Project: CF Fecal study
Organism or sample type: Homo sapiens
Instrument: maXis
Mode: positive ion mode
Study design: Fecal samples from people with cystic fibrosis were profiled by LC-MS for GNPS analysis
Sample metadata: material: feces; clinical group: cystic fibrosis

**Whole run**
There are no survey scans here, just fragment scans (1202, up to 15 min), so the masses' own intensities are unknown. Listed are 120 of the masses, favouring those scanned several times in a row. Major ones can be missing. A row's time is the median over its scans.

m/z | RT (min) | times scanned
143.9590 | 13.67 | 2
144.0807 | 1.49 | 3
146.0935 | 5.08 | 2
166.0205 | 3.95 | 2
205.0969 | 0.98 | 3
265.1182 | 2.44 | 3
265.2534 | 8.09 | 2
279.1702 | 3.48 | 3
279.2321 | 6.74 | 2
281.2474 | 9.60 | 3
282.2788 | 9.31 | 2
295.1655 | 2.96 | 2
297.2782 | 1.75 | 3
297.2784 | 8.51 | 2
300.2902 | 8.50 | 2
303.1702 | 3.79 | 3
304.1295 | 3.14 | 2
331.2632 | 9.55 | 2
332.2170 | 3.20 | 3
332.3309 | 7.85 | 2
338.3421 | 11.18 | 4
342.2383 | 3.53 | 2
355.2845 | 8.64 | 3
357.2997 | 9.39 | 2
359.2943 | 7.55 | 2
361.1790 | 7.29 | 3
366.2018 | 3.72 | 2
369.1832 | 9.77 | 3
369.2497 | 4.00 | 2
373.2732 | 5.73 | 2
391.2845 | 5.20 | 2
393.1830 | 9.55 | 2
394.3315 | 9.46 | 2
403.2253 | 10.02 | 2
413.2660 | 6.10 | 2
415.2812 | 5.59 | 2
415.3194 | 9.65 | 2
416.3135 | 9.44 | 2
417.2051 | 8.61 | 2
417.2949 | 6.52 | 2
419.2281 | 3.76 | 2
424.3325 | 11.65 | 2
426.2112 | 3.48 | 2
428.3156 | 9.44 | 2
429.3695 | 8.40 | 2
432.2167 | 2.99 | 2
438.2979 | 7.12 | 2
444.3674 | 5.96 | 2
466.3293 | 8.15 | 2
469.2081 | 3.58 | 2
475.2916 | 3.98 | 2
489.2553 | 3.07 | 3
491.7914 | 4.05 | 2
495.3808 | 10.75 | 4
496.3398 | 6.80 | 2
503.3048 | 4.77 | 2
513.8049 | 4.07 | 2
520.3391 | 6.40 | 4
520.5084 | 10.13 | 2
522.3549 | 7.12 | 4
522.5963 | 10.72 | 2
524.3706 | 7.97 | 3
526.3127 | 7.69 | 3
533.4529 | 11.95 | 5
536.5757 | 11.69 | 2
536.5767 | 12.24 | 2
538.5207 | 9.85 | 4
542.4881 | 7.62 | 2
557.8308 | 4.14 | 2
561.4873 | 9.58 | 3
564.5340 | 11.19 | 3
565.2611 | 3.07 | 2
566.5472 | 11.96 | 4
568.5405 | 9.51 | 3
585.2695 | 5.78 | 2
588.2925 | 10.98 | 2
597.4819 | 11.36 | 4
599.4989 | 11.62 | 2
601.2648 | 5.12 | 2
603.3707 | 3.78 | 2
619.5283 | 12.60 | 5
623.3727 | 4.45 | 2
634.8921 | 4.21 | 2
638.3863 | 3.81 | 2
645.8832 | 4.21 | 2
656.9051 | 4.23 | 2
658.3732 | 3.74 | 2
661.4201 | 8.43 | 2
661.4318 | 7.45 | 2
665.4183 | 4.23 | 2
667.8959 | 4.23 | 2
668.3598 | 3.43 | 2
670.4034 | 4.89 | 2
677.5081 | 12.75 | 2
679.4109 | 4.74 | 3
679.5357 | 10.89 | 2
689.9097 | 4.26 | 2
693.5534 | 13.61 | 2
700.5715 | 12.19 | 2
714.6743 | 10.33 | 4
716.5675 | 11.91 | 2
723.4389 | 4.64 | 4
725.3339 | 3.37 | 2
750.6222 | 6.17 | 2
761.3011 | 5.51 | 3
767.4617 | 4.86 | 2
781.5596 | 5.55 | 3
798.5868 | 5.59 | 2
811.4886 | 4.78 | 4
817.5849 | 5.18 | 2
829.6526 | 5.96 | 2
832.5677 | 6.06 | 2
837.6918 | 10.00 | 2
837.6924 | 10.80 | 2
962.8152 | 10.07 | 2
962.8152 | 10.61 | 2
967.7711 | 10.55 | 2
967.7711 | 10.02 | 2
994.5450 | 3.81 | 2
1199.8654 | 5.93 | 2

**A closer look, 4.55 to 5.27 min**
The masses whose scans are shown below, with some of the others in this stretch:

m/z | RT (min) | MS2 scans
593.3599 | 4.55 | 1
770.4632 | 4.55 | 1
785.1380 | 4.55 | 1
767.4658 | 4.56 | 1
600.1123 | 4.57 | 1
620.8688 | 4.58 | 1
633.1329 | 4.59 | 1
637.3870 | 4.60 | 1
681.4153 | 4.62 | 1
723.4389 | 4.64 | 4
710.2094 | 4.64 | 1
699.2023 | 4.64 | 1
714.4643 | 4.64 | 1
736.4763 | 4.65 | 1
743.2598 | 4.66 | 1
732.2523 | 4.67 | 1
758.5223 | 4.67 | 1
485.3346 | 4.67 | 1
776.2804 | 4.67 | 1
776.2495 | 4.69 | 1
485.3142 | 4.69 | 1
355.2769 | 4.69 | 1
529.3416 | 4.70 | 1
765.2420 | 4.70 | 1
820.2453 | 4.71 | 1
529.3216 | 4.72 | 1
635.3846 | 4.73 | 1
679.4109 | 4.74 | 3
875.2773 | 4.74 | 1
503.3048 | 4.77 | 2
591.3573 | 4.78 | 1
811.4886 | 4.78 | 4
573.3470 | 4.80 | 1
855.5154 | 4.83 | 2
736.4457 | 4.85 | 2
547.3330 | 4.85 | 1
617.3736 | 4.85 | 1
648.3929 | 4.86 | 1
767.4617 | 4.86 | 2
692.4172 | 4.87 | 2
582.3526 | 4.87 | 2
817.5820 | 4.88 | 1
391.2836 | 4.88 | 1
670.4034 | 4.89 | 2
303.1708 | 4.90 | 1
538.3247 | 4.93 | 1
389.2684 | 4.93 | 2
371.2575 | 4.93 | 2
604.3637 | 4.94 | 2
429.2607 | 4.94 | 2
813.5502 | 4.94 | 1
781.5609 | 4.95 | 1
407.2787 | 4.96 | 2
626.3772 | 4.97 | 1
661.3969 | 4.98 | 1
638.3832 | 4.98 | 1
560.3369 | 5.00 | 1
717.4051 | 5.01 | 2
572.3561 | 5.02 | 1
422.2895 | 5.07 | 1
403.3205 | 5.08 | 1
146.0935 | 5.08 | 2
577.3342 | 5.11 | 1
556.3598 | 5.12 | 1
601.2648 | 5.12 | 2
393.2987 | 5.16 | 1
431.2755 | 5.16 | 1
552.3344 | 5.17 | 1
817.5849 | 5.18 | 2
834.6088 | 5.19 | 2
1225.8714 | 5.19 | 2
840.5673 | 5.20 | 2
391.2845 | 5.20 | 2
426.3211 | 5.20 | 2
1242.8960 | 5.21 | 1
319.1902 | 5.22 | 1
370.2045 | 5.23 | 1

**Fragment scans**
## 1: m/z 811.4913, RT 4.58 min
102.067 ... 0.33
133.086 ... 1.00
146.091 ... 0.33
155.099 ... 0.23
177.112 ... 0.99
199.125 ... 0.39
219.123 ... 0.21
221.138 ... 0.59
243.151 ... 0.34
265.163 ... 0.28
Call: Ion C36H75O19+, likely [M+H]+ of C36H74O19; structure open. Confidence 0.78.
Peak formulas, by exact mass: 133.086 = C6H13O3+ | 177.112 = C8H17O4+ | 219.123 = C10H19O5+ | 221.138 = C10H21O5+ | 265.163 = C12H25O6+
Candidates for C36H74O19 [M+H]+, with the chance of each: OCCOCCOCCOCCOCCOCCOCCOCCOCCOCCOCCOCCOCCOCCOCCOCCOCCOCCO (0.47) | none of these (0.53)

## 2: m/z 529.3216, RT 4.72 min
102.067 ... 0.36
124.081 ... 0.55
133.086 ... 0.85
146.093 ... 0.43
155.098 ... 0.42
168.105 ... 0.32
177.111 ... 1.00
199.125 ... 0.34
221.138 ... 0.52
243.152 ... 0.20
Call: Ion formula probably C24H49O12+. Another ion of the same compound would help confirm this. Confidence 0.88.
Peak formulas, by exact mass: 133.086 = C6H13O3+ | 177.111 = C8H17O4+ | 221.138 = C10H21O5+

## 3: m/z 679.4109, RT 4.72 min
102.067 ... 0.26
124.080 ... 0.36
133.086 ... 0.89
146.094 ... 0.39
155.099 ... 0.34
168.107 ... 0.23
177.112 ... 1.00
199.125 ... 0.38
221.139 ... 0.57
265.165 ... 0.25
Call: Tentatively HO-PEG15-OH, OCCOCCOCCOCCOCCOCCOCCOCCOCCOCCOCCOCCOCCOCCOCCO (C30H62O16, [M+H]+). Confidence 0.60.
Peak formulas, by exact mass: 133.086 = C6H13O3+ | 177.112 = C8H17O4+ | 221.139 = C10H21O5+ | 265.165 = C12H25O6+
Candidates for C30H62O16 [M+H]+, with the chance of each: HO-PEG15-OH, OCCOCCOCCOCCOCCOCCOCCOCCOCCOCCOCCOCCOCCOCCOCCO (0.60) | none of these (0.40)

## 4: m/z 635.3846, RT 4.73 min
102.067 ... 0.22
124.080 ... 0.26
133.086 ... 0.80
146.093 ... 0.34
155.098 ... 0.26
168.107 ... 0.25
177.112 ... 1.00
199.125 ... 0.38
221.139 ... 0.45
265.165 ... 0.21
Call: [M+H]+ of C28H58O15, probably HO-PEG14-OH, OCCOCCOCCOCCOCCOCCOCCOCCOCCOCCOCCOCCOCCOCCO. Confidence 0.74. Class: Organooxygen compounds.
Peak formulas, by exact mass: 133.086 = C6H13O3+ from *CCOCCOCCO | 177.112 = C8H17O4+ from *CCOCCOCCOCCO | 221.139 = C10H21O5+ from *CCOCCOCCOCCOCCO | 265.165 = C12H25O6+ from *CCOCCOCCOCCOCCOCCO
Candidates for C28H58O15 [M+H]+, with the chance of each: HO-PEG14-OH, OCCOCCOCCOCCOCCOCCOCCOCCOCCOCCOCCOCCOCCOCCO (0.74) | none of these (0.26)

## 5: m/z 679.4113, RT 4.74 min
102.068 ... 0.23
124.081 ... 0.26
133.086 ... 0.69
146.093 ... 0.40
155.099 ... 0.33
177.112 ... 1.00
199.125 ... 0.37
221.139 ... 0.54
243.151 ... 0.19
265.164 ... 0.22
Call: Tentatively HO-PEG15-OH, OCCOCCOCCOCCOCCOCCOCCOCCOCCOCCOCCOCCOCCOCCOCCO (C30H62O16, [M+H]+). Confidence 0.59. Class: Organooxygen compounds.
Peak formulas, by exact mass: 133.086 = C6H13O3+ | 177.112 = C8H17O4+ | 221.139 = C10H21O5+ | 265.164 = C12H25O6+
Candidates for C30H62O16 [M+H]+, with the chance of each: HO-PEG15-OH, OCCOCCOCCOCCOCCOCCOCCOCCOCCOCCOCCOCCOCCOCCOCCO (0.59) | none of these (0.41)

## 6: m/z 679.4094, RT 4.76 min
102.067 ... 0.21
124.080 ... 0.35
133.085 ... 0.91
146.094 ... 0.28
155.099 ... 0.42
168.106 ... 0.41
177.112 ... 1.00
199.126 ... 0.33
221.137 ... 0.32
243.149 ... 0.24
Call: Tentatively HO-PEG15-OH, OCCOCCOCCOCCOCCOCCOCCOCCOCCOCCOCCOCCOCCOCCOCCO (C30H62O16, [M+H]+). Confidence 0.59.
Peak formulas, by exact mass: 133.085 = C6H13O3+ | 177.112 = C8H17O4+ | 221.137 = C10H21O5+
Candidates for C30H62O16 [M+H]+, with the chance of each: HO-PEG15-OH, OCCOCCOCCOCCOCCOCCOCCOCCOCCOCCOCCOCCOCCOCCOCCO (0.59) | none of these (0.41)

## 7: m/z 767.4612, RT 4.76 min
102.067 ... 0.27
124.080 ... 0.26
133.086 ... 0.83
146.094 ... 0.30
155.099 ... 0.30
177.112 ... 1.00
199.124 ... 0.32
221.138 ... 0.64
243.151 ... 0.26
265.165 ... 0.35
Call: Tentatively HO-PEG17-OH, OCCOCCOCCOCCOCCOCCOCCOCCOCCOCCOCCOCCOCCOCCOCCOCCOCCO (C34H70O18, [M+H]+). Confidence 0.68.
Peak formulas, by exact mass: 133.086 = C6H13O3+ | 177.112 = C8H17O4+ | 221.138 = C10H21O5+ | 265.165 = C12H25O6+
Candidates for C34H70O18 [M+H]+, with the chance of each: HO-PEG17-OH, OCCOCCOCCOCCOCCOCCOCCOCCOCCOCCOCCOCCOCCOCCOCCOCCOCCO (0.68) | none of these (0.32)

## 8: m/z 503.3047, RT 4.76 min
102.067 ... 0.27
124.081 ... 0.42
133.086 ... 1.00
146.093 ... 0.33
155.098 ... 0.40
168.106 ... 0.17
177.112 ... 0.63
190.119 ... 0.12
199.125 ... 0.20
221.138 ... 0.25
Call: [M+H]+ of C22H46O12, probably undecaethylene glycol, OCCOCCOCCOCCOCCOCCOCCOCCOCCOCCOCCO. Confidence 0.79. Class: Organooxygen compounds.
Peak formulas, by exact mass: 133.086 = C6H13O3+ from *CCOCCOCCO | 177.112 = C8H17O4+ from *CCOCCOCCOCCO | 221.138 = C10H21O5+ from *CCOCCOCCOCCOCCO
Candidates for C22H46O12 [M+H]+, with the chance of each: undecaethylene glycol, OCCOCCOCCOCCOCCOCCOCCOCCOCCOCCOCCO (0.79) | none of these (0.21)

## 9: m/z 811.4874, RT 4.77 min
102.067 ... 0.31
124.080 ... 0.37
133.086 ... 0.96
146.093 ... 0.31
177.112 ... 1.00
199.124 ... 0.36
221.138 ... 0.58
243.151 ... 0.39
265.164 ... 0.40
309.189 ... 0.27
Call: Ion C36H75O19+, likely [M+H]+ of C36H74O19; structure open. Confidence 0.80.
Peak formulas, by exact mass: 133.086 = C6H13O3+ | 177.112 = C8H17O4+ | 221.138 = C10H21O5+ | 265.164 = C12H25O6+ | 309.189 = C14H29O7+
Candidates for C36H74O19 [M+H]+, with the chance of each: OCCOCCOCCOCCOCCOCCOCCOCCOCCOCCOCCOCCOCCOCCOCCOCCOCCOCCO (0.47) | none of these (0.53)

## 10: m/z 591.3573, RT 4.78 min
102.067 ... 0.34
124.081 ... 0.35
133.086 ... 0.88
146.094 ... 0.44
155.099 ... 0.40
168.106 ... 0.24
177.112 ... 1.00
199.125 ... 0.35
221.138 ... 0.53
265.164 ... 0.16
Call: Tentatively HO-PEG13-OH, OCCOCCOCCOCCOCCOCCOCCOCCOCCOCCOCCOCCOCCO (C26H54O14, [M+H]+). Confidence 0.59.
Peak formulas, by exact mass: 133.086 = C6H13O3+ | 177.112 = C8H17O4+ | 221.138 = C10H21O5+ | 265.164 = C12H25O6+
Candidates for C26H54O14 [M+H]+, with the chance of each: HO-PEG13-OH, OCCOCCOCCOCCOCCOCCOCCOCCOCCOCCOCCOCCOCCO (0.59) | none of these (0.41)

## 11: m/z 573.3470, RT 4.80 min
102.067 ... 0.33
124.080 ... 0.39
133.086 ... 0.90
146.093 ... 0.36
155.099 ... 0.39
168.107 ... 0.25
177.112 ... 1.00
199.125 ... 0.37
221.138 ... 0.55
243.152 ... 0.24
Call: Appears at about the same time as scan 10, and the two masses fit one molecule, C26H54O14, as [M+H]+ there and [M+H-H2O]+ here. That would make the ion C26H53O13+.
Peak formulas, by exact mass: 133.086 = C6H13O3+ | 177.112 = C8H17O4+ | 221.138 = C10H21O5+

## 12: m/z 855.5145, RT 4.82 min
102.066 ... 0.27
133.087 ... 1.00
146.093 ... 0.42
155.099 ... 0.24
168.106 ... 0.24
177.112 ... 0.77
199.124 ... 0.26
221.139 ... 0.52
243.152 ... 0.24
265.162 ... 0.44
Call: Ion C38H79O20+, likely [M+H]+ of C38H78O20; structure open. Confidence 0.75.
Peak formulas, by exact mass: 133.087 = C6H13O3+ | 177.112 = C8H17O4+ | 221.139 = C10H21O5+
Candidates for C38H78O20 [M+H]+, with the chance of each: OCCOCCOCCOCCOCCOCCOCCOCCOCCOCCOCCOCCOCCOCCOCCOCCOCCOCCOCCO (0.50) | none of these (0.50)

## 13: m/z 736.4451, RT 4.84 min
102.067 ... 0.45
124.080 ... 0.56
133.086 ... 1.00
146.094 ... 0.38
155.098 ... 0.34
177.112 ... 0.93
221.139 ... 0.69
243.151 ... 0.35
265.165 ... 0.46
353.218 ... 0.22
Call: Low-mass fragments fit 133.086 C6H13O3+.

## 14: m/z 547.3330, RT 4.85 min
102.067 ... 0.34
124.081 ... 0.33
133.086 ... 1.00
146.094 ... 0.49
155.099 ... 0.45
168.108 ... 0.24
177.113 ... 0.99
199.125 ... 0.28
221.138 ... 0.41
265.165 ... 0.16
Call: [M+H]+ of C24H50O13, probably dodecaethylene glycol, OCCOCCOCCOCCOCCOCCOCCOCCOCCOCCOCCOCCO. Confidence 0.81. Class: Organooxygen compounds.
Peak formulas, by exact mass: 133.086 = C6H13O3+ from *CCOCCOCCO | 177.113 = C8H17O4+ from *CCOCCOCCOCCO | 221.138 = C10H21O5+ from *CCOCCOCCOCCOCCO | 265.165 = C12H25O6+ from *CCOCCOCCOCCOCCOCCO
Candidates for C24H50O13 [M+H]+, with the chance of each: dodecaethylene glycol, OCCOCCOCCOCCOCCOCCOCCOCCOCCOCCOCCOCCO (0.81) | OCCOCCOCCOCCOCCOCCCCOCCOCCOCCOCCOCCOO (0.08) | none of these (0.11)

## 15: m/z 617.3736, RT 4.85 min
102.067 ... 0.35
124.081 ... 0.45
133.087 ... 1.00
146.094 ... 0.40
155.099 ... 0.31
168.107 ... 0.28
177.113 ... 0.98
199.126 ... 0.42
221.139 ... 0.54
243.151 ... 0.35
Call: Ion formula probably C28H57O14+. Confidence 0.69. Class: Organooxygen compounds.
Peak formulas, by exact mass: 133.087 = C6H13O3+ | 177.113 = C8H17O4+ | 221.139 = C10H21O5+

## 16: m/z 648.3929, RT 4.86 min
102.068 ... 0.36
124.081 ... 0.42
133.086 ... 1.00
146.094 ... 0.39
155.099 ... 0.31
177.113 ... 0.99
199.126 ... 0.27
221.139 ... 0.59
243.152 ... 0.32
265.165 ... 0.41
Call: Low-mass fragments fit 133.086 C6H13O3+.

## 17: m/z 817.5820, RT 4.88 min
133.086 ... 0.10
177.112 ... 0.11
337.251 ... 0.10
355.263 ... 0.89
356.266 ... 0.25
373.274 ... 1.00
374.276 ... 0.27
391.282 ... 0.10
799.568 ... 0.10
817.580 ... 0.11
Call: Ion formula C48H81O10+; adduct and structure open. Confidence 1.00. Class: Steroids and steroid derivatives.
Peak formulas, by exact mass: 337.251 = C24H33O+ | 355.263 = C24H35O2+ | 373.274 = C24H37O3+ | 391.282 = C24H39O4+ | 799.568 = C48H79O9+ loss of H2O | 817.580 = precursor

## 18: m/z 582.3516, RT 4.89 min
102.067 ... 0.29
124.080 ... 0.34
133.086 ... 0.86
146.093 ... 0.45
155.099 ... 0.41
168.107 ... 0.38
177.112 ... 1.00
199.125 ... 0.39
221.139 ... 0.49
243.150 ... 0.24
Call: Low-mass fragments fit 133.086 C6H13O3+.

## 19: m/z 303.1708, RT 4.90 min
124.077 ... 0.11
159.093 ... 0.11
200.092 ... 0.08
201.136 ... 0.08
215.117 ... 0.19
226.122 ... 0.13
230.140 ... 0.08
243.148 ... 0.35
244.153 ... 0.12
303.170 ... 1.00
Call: Ion C17H23N2O3+, likely [M+H]+ of C17H22N2O3; structure open. Confidence 0.76.
Peak formulas, by exact mass: 215.117 = C13H15N2O+ loss of C4H8O2 | 226.122 = C15H16NO+ loss of C2H7NO2 | 230.140 = C14H18N2O+• | 243.148 = C15H19N2O+ loss of C2H4O2 | 303.170 = precursor

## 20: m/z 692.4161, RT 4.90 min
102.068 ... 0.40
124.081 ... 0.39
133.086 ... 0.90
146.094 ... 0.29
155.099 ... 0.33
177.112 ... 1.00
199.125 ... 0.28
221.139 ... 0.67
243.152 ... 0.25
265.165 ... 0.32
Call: Unassigned.

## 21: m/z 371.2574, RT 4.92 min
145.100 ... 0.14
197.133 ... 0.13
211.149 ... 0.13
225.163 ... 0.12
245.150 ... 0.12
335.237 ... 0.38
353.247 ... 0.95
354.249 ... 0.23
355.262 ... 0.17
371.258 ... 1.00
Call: Ion formula C24H35O3+; adduct and structure open. Confidence 1.00. Class: Steroids and steroid derivatives.
Peak formulas, by exact mass: 145.100 = C11H13+ | 197.133 = C15H17+ | 211.149 = C16H19+ | 225.163 = C17H21+ | 335.237 = C24H31O+ loss of 2 H2O | 353.247 = C24H33O2+ loss of H2O | 371.258 = precursor

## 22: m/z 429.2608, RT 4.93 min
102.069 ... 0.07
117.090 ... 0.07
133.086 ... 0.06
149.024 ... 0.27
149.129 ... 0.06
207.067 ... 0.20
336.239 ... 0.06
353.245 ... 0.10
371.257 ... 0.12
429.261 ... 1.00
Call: Ion formula probably C24H38NaO5+. Confidence 0.56.
Peak formulas, by exact mass: 117.090 = C6H13O2+ | 149.024 = C8H5O3+ | 353.245 = C22H34NaO2+ loss of C2H4O3 | 429.261 = precursor

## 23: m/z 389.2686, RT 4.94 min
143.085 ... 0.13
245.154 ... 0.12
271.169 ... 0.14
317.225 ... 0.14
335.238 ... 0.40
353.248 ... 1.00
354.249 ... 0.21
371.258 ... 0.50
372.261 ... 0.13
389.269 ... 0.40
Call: Ion formula C24H37O4+; adduct and structure open. Confidence 1.00. Class: Steroids and steroid derivatives.
Peak formulas, by exact mass: 143.085 = C11H11+ | 245.154 = C16H21O2+ | 271.169 = C18H23O2+ | 317.225 = C24H29+ | 335.238 = C24H31O+ loss of 3 H2O | 353.248 = C24H33O2+ loss of 2 H2O | 371.258 = C24H35O3+ loss of H2O | 389.269 = precursor

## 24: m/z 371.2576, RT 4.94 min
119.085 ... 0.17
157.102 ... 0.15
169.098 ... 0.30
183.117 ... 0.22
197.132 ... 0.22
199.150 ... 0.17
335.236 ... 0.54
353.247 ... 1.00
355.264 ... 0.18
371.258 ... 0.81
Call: Ion formula C24H35O3+; adduct and structure open. Confidence 1.00.
Peak formulas, by exact mass: 119.085 = C9H11+ | 157.102 = C12H13+ | 183.117 = C14H15+ | 197.132 = C15H17+ | 335.236 = C24H31O+ loss of 2 H2O | 353.247 = C24H33O2+ loss of H2O | 371.258 = precursor

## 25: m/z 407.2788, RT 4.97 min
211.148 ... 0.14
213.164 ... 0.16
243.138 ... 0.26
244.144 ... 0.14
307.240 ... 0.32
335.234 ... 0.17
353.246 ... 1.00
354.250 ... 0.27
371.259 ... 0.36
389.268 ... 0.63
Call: Level 3: C24H38O5 | [M+H]+ | 3-alpha-7-beta-12-keto or isomer | CC(CCC(=O)O)C1CCC2C3C(O)CC4CC(O)CCC4(C)C3CC(=O)C12C.
Peak formulas, by exact mass: 211.148 = C16H19+ | 213.164 = C16H21+ | 307.240 = C23H31+ | 353.246 = C24H33O2+ loss of 3 H2O | 371.259 = C24H35O3+ loss of 2 H2O | 389.268 = C24H37O4+ loss of H2O

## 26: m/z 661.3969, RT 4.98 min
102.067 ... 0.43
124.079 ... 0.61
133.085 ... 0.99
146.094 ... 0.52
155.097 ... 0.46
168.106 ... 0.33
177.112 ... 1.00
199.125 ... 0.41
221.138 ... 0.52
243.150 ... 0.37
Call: Ion formula probably C30H61O15+. Another ion of the same compound would help confirm this. Confidence 0.55.
Peak formulas, by exact mass: 133.085 = C6H13O3+ | 177.112 = C8H17O4+ | 221.138 = C10H21O5+

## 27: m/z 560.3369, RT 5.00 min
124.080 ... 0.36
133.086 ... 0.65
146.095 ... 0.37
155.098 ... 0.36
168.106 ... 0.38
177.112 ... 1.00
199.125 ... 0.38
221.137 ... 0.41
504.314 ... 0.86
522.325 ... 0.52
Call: No annotation.

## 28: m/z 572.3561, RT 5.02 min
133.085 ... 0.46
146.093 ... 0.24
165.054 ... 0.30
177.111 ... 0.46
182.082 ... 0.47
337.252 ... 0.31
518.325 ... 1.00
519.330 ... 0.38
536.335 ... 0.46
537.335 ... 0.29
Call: [M+H]+ of C33H49NO7; a weak lead is Tyr-CA, CC(CCC(=O)NC(Cc1ccc(O)cc1)C(=O)O)C1CCC2C3C(O)CC4CC(O)CCC4(C)C3CC(O)C12C or something close to it. Confidence 0.70. Class: Steroids and steroid derivatives.
Peak formulas, by exact mass: 165.054 = C9H9O3+ | 182.082 = C9H12NO3+ | 337.252 = C24H33O+ | 518.325 = C33H44NO4+ loss of 3 H2O | 536.335 = C33H46NO5+ loss of 2 H2O
Candidates for C33H49NO7 [M+H]+, with the chance of each: Tyr-CA, CC(CCC(=O)NC(Cc1ccc(O)cc1)C(=O)O)C1CCC2C3C(O)CC4CC(O)CCC4(C)C3CC(O)C12C (0.16) | none of these (0.84)

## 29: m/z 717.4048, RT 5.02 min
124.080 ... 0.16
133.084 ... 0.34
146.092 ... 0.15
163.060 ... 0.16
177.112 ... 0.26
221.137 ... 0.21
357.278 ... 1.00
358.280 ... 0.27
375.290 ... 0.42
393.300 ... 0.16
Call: Ion C36H61O14+, likely [M+H]+ of C36H60O14; structure open. Confidence 0.81.
Peak formulas, by exact mass: 163.060 = C6H11O5+ | 177.112 = C8H17O4+ | 221.137 = C10H21O5+ | 357.278 = C24H37O2+ | 375.290 = C24H39O3+ | 393.300 = C24H41O4+

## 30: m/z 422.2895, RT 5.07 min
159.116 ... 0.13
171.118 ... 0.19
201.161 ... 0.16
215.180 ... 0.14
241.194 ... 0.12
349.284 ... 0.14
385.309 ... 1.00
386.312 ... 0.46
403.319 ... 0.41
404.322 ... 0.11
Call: Ion formula C24H40NO5+; adduct and structure open. A better scan would help confirm this. Some main peaks are unassigned, so the spectrum may be mixed.

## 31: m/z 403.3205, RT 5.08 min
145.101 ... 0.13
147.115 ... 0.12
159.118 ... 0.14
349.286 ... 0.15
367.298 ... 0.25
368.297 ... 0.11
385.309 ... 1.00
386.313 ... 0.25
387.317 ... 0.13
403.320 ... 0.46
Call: [M+H-2H2O]+ of C26H46O5; a weak lead is CC(CCC(O)CCO)C1CCC2C3C(O)CC4CC(O)CCC4(C)C3CC(O)C12C or something close to it. Confidence 0.63. Class: Steroids and steroid derivatives.
Peak formulas, by exact mass: 145.101 = C11H13+ | 367.298 = C26H39O+ loss of 2 H2O | 385.309 = C26H41O2+ loss of H2O | 403.320 = precursor

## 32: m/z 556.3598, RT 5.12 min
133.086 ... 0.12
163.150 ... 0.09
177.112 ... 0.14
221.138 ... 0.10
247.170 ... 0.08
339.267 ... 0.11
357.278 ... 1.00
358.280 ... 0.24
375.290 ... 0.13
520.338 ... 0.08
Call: Ion formula probably C33H50NO6+. The call may need more than this one scan. Confidence 0.54.
Peak formulas, by exact mass: 247.170 = C16H23O2+ | 339.267 = C24H35O+ | 357.278 = C24H37O2+ | 375.290 = C24H39O3+

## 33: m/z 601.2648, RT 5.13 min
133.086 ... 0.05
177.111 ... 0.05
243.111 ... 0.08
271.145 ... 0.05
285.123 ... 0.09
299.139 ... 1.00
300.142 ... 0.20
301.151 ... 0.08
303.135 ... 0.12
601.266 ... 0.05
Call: Ion formula C33H37N4O7+; adduct and structure open. Confidence 0.95. Class: Tetrapyrroles and derivatives.
Peak formulas, by exact mass: 243.111 = C14H15N2O2+ | 271.145 = C16H19N2O2+ | 285.123 = C16H17N2O3+ | 299.139 = C17H19N2O3+ | 301.151 = C12H21N4O5+ | 303.135 = C16H19N2O4+ | 601.266 = precursor

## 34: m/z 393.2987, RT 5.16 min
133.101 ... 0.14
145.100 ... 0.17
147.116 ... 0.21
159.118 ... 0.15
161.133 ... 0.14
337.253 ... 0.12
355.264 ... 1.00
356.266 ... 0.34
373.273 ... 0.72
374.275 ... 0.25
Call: Ion C24H41O4+, likely [M+H]+ of C24H40O4; structure open.

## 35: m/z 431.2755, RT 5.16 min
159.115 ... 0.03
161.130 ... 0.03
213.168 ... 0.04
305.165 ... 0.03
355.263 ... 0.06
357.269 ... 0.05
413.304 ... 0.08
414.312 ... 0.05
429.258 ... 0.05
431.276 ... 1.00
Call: Ion formula C24H40NaO5+; adduct and structure open. A better scan would help confirm this.

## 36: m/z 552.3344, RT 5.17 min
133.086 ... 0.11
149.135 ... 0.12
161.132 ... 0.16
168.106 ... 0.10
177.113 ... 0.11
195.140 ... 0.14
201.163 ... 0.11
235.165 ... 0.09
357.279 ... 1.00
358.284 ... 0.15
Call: Ion formula probably C30H50NO6S+. A better scan would help confirm this. Confidence 0.77.
Peak formulas, by exact mass: 161.132 = C12H17+ | 201.163 = C15H21+ | 357.279 = C24H37O2+

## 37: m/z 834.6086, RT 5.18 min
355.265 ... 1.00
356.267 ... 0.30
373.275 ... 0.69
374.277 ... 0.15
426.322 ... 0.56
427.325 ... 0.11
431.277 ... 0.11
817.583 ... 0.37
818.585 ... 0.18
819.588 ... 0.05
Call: Ion formula C48H84NO10+; adduct and structure open. Confidence 0.97. Class: Steroids and steroid derivatives.
Peak formulas, by exact mass: 373.275 = C24H37O3+ | 426.322 = C24H44NO5+ | 431.277 = C26H39O5+ | 817.583 = C48H81O10+ loss of NH3 | 818.585 = C48H82O10+•

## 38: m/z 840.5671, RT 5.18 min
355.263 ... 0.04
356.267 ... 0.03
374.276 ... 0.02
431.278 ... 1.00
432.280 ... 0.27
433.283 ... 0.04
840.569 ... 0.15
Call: Ion formula probably C48H80NaO10+. What was isolated is the M+1 isotope of that ion. Confidence 0.79.

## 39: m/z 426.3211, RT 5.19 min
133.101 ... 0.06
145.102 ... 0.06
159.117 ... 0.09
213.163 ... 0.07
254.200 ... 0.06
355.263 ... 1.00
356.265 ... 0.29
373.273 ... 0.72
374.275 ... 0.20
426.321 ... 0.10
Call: [M+NH4]+ of cholic acid (C24H40O5); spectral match. CC(CCC(=O)O)C1CCC2C3C(O)CC4CC(O)CCC4(C)C3CC(O)C12C Isomers are not excluded. Class: Lipids and lipid-like molecules > Steroids and steroid derivatives.
Peak formulas, by exact mass: 133.101 = C10H13+ | 145.102 = C11H13+ | 159.117 = C12H15+ | 213.163 = C16H21+ | 355.263 = C24H35O2+ | 373.273 = C24H37O3+ loss of 2 H2O + NH3 | 426.321 = precursor

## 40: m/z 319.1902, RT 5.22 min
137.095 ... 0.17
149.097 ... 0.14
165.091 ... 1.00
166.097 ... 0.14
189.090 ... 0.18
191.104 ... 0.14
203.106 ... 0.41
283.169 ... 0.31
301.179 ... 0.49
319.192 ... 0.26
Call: Ion C19H27O4+, likely [M+H]+ of C19H26O4; structure open. Confidence 0.81.
Peak formulas, by exact mass: 165.091 = C10H13O2+ | 189.090 = C12H13O2+ | 203.106 = C13H15O2+ | 283.169 = C19H23O2+ loss of 2 H2O | 301.179 = C19H25O3+ loss of H2O | 319.192 = precursor
Candidates for C19H26O4 [M+H]+, with the chance of each: Cc1c(C)c2c(c(C)c1O)C=CC(C)(CCCC(C)C(=O)O)O2 (in silico) (0.12) | none of these (0.88)

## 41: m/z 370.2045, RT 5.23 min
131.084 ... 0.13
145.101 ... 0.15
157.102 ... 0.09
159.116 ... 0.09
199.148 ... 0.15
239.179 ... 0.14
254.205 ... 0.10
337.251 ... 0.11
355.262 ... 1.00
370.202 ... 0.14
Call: Ion formula probably C19H32NO4S+. A better scan would help confirm this. Some main peaks are unassigned, so the spectrum may be mixed.

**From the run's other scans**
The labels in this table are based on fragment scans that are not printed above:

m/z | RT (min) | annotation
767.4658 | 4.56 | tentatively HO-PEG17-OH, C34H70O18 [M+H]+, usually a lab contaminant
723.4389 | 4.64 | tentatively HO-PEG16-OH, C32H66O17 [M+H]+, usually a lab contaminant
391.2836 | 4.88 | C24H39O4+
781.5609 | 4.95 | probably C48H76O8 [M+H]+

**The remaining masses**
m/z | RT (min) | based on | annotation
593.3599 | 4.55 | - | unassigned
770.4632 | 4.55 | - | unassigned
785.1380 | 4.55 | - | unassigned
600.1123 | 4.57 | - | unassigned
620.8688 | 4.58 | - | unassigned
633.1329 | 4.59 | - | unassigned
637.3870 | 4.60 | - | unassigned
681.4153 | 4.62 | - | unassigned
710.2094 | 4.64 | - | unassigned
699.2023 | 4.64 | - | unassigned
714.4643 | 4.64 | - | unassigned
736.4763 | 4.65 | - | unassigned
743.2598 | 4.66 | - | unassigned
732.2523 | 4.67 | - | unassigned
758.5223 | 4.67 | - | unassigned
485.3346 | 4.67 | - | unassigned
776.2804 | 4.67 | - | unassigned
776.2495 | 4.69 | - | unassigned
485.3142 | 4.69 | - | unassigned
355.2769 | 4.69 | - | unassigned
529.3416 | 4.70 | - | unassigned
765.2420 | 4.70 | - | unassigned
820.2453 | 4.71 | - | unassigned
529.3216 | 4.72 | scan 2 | tentatively C24H49O12+
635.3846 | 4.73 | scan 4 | likely HO-PEG14-OH, C28H58O15 [M+H]+, usually a lab contaminant
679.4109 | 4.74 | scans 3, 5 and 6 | tentatively HO-PEG15-OH, C30H62O16 [M+H]+, usually a lab contaminant
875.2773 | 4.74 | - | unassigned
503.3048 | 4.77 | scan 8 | likely undecaethylene glycol, C22H46O12 [M+H]+, usually a lab contaminant
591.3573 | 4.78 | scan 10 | tentatively HO-PEG13-OH, C26H54O14 [M+H]+, usually a lab contaminant
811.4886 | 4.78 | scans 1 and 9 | probably C36H74O19 [M+H]+, in a PEG-type series, so probably a contaminant
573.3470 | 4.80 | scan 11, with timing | probably [M+H-H2O]+ of the molecule that gives 591.3573 (tentatively HO-PEG13-OH), usually a lab contaminant
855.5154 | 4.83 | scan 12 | probably C38H78O20 [M+H]+, in a PEG-type series, so probably a contaminant
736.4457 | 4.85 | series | probably an ethoxylated polymer, one of a series with steps of C2H4O
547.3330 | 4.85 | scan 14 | likely dodecaethylene glycol, C24H50O13 [M+H]+, usually a lab contaminant
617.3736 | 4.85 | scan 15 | tentatively C28H57O14+
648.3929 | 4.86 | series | probably an ethoxylated polymer, one of a series with steps of C2H4O
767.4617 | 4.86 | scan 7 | tentatively HO-PEG17-OH, C34H70O18 [M+H]+, usually a lab contaminant
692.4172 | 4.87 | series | probably an ethoxylated polymer, one of a series with steps of C2H4O
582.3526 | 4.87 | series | probably an ethoxylated polymer, one of a series with steps of C2H4O
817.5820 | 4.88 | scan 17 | C48H81O10+
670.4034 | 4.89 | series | probably an ethoxylated polymer, one of a series with steps of C2H4O
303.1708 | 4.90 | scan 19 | probably C17H22N2O3 [M+H]+
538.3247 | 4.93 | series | probably an ethoxylated polymer, one of a series with steps of C2H4O
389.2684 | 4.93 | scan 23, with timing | probably [M+H-H2O]+ of the molecule that gives 407.2787 (tentatively 3-alpha-7-beta-12-keto or an isomer)
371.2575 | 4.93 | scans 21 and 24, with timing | probably [M+H-2H2O]+ of the molecule that gives 407.2787 (tentatively 3-alpha-7-beta-12-keto or an isomer)
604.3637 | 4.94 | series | probably an ethoxylated polymer, one of a series with steps of C2H4O
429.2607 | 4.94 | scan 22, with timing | probably [M+Na]+ of the molecule that gives 407.2787 (tentatively 3-alpha-7-beta-12-keto or an isomer)
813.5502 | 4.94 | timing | probably [2M+H]+ of the molecule that gives 407.2787 (tentatively 3-alpha-7-beta-12-keto or an isomer)
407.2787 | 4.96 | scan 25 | tentatively 3-alpha-7-beta-12-keto or an isomer, C24H38O5 [M+H]+
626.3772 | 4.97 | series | probably an ethoxylated polymer, one of a series with steps of C2H4O
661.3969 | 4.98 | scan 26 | tentatively C30H61O15+
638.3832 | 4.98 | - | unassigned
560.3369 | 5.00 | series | probably an ethoxylated polymer, one of a series with steps of C2H4O
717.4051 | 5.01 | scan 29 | probably C36H60O14 [M+H]+
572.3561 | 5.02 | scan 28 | tentatively Tyr-CA or an isomer, C33H49NO7 [M+H]+
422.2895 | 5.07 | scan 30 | probably C24H40NO5+ (the spectrum may be mixed)
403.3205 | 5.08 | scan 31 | tentatively CC(CCC(O)CCO)C1CCC2C3C(O)CC4CC(O)CCC4(C)C3CC(O)C12C or an isomer, C26H46O5 [M+H-2H2O]+
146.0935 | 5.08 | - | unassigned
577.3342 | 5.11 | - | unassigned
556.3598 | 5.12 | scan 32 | tentatively C33H50NO6+
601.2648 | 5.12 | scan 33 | C33H37N4O7+
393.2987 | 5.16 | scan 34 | probably C24H40O4 [M+H]+
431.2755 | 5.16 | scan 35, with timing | probably [M+Na]+ of the molecule that gives 426.3211 (putatively cholic acid)
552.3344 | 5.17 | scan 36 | tentatively C30H50NO6S+
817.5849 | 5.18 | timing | probably [2M+H]+ of the molecule that gives 426.3211 (putatively cholic acid)
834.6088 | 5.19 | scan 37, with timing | probably [2M+NH4]+ of the molecule that gives 426.3211 (putatively cholic acid)
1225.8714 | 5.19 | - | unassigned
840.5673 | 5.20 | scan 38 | perhaps an isotope peak of C48H80NaO10+
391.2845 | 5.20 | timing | probably [M+H-H2O]+ of the molecule that gives 426.3211 (putatively cholic acid)
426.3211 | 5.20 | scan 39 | putatively cholic acid, C24H40O5 [M+NH4]+
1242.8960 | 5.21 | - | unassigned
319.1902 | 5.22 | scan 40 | probably C19H26O4 [M+H]+
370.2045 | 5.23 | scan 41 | tentatively C19H32NO4S+ (the spectrum may be mixed)

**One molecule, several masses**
- At 4.78 min, 2 masses probably come from one molecule, tentatively HO-PEG13-OH (C26H54O14), usually a lab contaminant: 591.3573 [M+H]+ and 573.3470 [M+H-H2O]+.
- At 4.96 min, 5 masses probably come from one molecule, tentatively 3-alpha-7-beta-12-keto or an isomer (C24H38O5): 407.2787 [M+H]+, 429.2607 [M+Na]+, 389.2684 [M+H-H2O]+, 371.2575 [M+H-2H2O]+ and 813.5502 [2M+H]+.
- At 5.20 min, 5 masses probably come from one molecule, putatively cholic acid (C24H40O5): 426.3211 [M+NH4]+, 431.2755 [M+Na]+, 391.2845 [M+H-H2O]+, 817.5849 [2M+H]+ and 834.6088 [2M+NH4]+.